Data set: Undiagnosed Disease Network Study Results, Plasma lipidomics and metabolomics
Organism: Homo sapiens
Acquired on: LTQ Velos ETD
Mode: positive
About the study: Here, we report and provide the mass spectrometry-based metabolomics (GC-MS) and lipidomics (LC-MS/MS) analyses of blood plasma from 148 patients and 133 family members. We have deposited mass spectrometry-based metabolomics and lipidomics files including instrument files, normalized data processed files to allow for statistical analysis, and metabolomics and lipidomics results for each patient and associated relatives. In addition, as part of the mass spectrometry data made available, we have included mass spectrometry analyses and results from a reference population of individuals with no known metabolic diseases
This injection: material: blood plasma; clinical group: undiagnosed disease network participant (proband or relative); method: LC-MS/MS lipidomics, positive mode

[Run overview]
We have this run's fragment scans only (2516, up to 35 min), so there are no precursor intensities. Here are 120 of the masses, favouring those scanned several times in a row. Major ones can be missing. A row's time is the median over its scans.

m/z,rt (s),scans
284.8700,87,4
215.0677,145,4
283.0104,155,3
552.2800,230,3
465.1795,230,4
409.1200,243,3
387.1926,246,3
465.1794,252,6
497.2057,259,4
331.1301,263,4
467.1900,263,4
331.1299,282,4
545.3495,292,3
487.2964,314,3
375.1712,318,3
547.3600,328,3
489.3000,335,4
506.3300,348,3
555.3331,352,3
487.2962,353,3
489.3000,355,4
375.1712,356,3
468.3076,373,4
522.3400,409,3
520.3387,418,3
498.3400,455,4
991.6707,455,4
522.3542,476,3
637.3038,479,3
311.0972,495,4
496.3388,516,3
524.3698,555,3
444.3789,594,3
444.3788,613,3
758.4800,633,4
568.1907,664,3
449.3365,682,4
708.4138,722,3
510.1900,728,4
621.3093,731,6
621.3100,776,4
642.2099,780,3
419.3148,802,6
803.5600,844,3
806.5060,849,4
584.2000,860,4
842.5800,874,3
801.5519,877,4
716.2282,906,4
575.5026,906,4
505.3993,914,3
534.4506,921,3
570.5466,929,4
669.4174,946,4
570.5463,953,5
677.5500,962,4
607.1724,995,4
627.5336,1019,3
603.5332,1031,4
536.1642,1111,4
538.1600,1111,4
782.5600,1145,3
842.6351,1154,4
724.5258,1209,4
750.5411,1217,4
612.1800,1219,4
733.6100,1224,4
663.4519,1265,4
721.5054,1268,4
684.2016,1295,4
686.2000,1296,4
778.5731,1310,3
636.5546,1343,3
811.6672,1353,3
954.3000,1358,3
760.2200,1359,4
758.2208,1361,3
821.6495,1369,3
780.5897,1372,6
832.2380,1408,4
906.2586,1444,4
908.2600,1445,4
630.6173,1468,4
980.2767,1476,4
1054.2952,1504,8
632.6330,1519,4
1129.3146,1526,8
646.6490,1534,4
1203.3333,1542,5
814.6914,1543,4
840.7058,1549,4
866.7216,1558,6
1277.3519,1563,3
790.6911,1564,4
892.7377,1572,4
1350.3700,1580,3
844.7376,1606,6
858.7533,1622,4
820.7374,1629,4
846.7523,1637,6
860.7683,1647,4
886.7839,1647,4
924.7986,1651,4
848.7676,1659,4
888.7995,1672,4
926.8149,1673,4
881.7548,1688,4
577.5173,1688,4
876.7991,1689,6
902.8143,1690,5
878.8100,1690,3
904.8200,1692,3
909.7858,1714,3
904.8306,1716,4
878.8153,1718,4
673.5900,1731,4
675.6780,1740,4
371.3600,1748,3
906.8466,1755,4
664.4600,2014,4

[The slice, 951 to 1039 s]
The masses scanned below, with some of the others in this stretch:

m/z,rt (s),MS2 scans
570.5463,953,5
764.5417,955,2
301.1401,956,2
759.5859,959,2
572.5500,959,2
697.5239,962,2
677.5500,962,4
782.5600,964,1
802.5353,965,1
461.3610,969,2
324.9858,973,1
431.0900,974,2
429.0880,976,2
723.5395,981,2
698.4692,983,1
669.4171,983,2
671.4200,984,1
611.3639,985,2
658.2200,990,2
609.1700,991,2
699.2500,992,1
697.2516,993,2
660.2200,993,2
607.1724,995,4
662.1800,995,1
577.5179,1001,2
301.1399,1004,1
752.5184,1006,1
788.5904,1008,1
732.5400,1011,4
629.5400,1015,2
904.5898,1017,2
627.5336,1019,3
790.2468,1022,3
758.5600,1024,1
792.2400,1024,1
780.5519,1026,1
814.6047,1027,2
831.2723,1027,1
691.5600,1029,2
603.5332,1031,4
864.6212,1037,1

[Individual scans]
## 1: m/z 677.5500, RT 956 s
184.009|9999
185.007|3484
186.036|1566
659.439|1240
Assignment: Reads as inorganic or metal-containing ion. This scan alone may not settle the call.

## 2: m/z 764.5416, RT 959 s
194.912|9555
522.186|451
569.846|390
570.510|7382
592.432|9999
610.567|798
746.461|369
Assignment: Tentative composition C40H79NO10P+.
Annotated peaks: 592.432: C31H63NO7P+ loss of C9H16O3; 570.510: C34H68NO5+ loss of C6H11O5P

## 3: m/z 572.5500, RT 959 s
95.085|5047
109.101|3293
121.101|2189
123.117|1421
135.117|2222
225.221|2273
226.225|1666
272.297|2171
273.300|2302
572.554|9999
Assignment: By mass alone: 135.117 C10H15+, 123.117 C9H15+, 121.101 C9H13+, 109.101 C8H13+, 95.085 C7H11+. No formula scored well. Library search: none.

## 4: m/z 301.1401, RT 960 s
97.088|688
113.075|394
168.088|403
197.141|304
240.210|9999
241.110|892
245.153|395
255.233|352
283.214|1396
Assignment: Ion formula C16H22NaO4+; adduct and structure open. Another ion of the same compound would help confirm this.

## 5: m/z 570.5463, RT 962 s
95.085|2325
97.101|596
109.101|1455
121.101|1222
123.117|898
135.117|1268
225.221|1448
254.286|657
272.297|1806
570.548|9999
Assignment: By mass alone: 135.117 C10H15+, 123.117 C9H15+, 121.101 C9H13+, 109.101 C8H13+, 97.101 C7H13+, 95.085 C7H11+. No formula scored well. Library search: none.

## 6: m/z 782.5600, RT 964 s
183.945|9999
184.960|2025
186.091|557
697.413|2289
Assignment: Tentative composition C44H79NO8P+. What was isolated is the M+2 isotope of that ion.

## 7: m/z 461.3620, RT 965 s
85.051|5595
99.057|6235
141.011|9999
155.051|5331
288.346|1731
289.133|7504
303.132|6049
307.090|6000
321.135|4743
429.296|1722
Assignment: Tentative composition C29H49O4+. This scan alone may not settle the call. Much of the strong signal is not assigned to this ion.

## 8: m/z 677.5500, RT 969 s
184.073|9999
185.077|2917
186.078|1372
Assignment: Tentative composition C37H76N2O6P+. What was isolated is the M+2 isotope of that ion.

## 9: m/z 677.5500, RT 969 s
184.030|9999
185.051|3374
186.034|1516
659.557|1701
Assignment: Tentative composition C37H76N2O6P+. What was isolated is the M+2 isotope of that ion.

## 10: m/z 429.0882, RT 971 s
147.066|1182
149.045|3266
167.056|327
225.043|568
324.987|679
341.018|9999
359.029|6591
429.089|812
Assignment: Reads as siloxane background ion.

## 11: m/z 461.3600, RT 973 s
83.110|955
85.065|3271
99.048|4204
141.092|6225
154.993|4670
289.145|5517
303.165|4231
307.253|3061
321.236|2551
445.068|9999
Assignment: Tentative composition C29H49O4+. This scan alone may not settle the call. Much of the strong signal is not assigned to this ion.

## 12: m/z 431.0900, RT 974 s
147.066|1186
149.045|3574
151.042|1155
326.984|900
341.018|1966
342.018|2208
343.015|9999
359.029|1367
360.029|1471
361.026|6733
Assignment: Reads as inorganic or metal-containing ion. This scan alone may not settle the call.

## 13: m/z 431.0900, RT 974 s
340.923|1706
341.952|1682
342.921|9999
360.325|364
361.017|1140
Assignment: Reads as inorganic or metal-containing ion. This scan alone may not settle the call.

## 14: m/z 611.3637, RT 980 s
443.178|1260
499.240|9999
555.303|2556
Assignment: Tentative composition C40H52O3P+. Class: Benzene and substituted derivatives.
Possible structures for C40H51O3P [M+H]+ (probability): 10% CC(C)(C)c1ccc(OP(Oc2ccc(-c3ccccc3)cc2)Oc2ccc(C(C)(C)C)cc2C(C)(C)C)c(C(C)(C)C)c1 (in silico); 90% not listed
Annotated peaks: 555.303: C36H44O3P+ loss of C4H8; 499.240: C32H36O3P+ loss of C8H16; 443.178: C28H28O3P+ loss of C12H24

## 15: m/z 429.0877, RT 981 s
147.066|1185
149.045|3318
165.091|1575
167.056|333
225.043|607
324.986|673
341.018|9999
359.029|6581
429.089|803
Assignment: Reads as siloxane background ion.

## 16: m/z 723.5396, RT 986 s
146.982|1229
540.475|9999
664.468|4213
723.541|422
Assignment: Tentatively the lipid SM 34:2;O2 (C39H77N2O6P, [M+Na]+).
Annotated peaks: 723.541: precursor; 664.468: C36H68NNaO6P+ loss of C3H9N; 146.982: C2H5NaO4P+

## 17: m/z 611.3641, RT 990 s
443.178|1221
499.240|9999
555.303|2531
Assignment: Tentative composition C40H52O3P+.
Possible structures for C40H51O3P [M+H]+ (probability): 10% CC(C)(C)c1ccc(OP(Oc2ccc(-c3ccccc3)cc2)Oc2ccc(C(C)(C)C)cc2C(C)(C)C)c(C(C)(C)C)c1 (in silico); 90% not listed
Annotated peaks: 555.303: C36H44O3P+ loss of C4H8; 499.240: C32H36O3P+ loss of C8H16; 443.178: C28H28O3P+ loss of C12H24

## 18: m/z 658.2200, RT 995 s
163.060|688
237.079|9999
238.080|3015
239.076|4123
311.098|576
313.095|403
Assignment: By mass alone: 163.060 C6H11O5+. Candidate ion formulas, none certain: C29H37N3NaO13+ 0.39. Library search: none.

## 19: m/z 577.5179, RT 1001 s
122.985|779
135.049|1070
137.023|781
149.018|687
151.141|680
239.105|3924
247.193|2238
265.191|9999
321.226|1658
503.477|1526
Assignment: Ion formula C37H69O4+; adduct and structure open. This scan alone may not settle the call. Much of the strong signal is not assigned to this ion.

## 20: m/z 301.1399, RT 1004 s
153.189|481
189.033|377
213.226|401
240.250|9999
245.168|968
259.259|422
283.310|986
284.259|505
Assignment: Ion formula C16H22NaO4+; adduct and structure open. Another ion of the same compound would help confirm this.

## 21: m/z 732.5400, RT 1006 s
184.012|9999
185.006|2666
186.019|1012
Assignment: Tentative composition C40H77NO8P+. What was isolated is the M+2 isotope of that ion.

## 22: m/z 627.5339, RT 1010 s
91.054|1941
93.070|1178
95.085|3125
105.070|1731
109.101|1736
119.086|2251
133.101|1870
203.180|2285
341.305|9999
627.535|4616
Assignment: Tentative composition C41H71O4+.
Annotated peaks: 627.535: precursor; 341.305: C21H41O3+; 203.180: C15H23+; 133.101: C10H13+; 119.086: C9H11+; 109.101: C8H13+; 105.070: C8H9+; 95.085: C7H11+; 93.070: C7H9+; 91.054: C7H7+

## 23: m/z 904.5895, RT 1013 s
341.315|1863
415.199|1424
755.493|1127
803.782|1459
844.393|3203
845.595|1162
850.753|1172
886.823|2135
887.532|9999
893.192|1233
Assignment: Tentative composition C47H87NO13P+. Much of the strong signal is not assigned to this ion.

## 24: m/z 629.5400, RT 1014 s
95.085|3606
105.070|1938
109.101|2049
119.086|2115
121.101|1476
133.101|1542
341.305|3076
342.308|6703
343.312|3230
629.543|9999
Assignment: By mass alone: 133.101 C10H13+, 121.101 C9H13+, 119.086 C9H11+, 109.101 C8H13+, 105.070 C8H9+, 95.085 C7H11+. No formula scored well. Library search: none.

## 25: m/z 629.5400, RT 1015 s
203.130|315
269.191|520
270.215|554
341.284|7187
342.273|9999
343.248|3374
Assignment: Tentative composition C41H71O4+. What was isolated is the M+2 isotope of that ion.

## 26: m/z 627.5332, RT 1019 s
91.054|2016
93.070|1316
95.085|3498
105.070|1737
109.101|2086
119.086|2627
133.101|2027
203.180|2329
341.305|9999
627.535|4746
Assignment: Tentative composition C41H71O4+.
Annotated peaks: 627.535: precursor; 341.305: C21H41O3+; 203.180: C15H23+; 133.101: C10H13+; 119.086: C9H11+; 109.101: C8H13+; 105.070: C8H9+; 95.085: C7H11+; 93.070: C7H9+; 91.054: C7H7+

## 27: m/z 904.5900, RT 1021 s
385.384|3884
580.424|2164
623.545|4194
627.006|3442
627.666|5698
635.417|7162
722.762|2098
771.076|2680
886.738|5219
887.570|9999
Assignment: Tentative composition C47H87NO13P+. This scan alone may not settle the call.

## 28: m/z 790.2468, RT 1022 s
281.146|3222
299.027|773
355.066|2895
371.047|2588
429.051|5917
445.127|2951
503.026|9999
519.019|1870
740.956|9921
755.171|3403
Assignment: Reads as siloxane background ion. This scan alone may not settle the call.

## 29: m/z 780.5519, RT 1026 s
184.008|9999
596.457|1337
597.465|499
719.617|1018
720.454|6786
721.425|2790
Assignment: Tentative composition C44H79NO8P+.

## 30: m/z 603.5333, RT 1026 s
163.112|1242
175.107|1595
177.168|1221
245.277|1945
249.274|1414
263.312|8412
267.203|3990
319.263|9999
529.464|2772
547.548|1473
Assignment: Tentative composition C39H71O4+.

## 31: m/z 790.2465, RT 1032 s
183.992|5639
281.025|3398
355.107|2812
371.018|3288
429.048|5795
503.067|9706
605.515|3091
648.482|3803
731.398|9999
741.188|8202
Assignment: Reads as siloxane background ion. This scan alone may not settle the call.

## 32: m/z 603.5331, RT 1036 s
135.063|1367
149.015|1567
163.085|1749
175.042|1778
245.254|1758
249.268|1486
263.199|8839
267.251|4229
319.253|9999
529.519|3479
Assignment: Tentative composition C39H71O4+.

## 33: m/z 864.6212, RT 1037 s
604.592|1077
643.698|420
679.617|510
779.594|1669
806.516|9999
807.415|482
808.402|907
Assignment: Tentative composition C46H90NO11S+. This scan alone may not settle the call. Much of the strong signal is not assigned to this ion.

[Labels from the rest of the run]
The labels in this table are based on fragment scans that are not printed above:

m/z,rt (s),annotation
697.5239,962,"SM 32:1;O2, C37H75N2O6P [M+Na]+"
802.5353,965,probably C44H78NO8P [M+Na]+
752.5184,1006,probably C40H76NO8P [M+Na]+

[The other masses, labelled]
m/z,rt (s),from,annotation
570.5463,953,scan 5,unknown
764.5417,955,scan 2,tentatively C40H79NO10P+
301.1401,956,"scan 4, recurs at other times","probably C16H22NaO4+ (perhaps background, or a peak's tail)"
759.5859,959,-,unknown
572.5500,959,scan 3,unknown
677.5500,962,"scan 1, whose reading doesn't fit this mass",unknown
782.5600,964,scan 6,perhaps an isotope peak of C44H79NO8P+
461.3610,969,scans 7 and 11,tentatively C29H49O4+ (the spectrum may be mixed)
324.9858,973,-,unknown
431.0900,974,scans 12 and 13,probably an inorganic or metal-containing ion
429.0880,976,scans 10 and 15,probably a siloxane background ion
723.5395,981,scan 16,"tentatively SM 34:2;O2, C39H77N2O6P [M+Na]+"
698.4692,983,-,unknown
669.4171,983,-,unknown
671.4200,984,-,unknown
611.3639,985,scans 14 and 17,tentatively C40H52O3P+
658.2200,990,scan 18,unknown
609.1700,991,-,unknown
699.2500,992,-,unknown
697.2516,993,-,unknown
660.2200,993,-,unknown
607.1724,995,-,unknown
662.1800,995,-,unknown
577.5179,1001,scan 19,probably C37H69O4+ (the spectrum may be mixed)
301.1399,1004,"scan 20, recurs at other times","probably C16H22NaO4+ (perhaps background, or a peak's tail)"
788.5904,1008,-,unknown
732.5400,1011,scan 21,perhaps an isotope peak of C40H77NO8P+
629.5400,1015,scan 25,perhaps an isotope peak of C41H71O4+
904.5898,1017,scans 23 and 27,tentatively C47H87NO13P+ (the spectrum may be mixed)
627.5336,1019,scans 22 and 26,tentatively C41H71O4+
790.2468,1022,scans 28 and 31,probably a siloxane background ion
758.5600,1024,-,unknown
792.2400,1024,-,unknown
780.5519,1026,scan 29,tentatively C44H79NO8P+
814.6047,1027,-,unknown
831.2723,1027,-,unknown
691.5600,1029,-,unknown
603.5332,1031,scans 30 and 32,tentatively C39H71O4+
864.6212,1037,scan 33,tentatively C46H90NO11S+ (the spectrum may be mixed)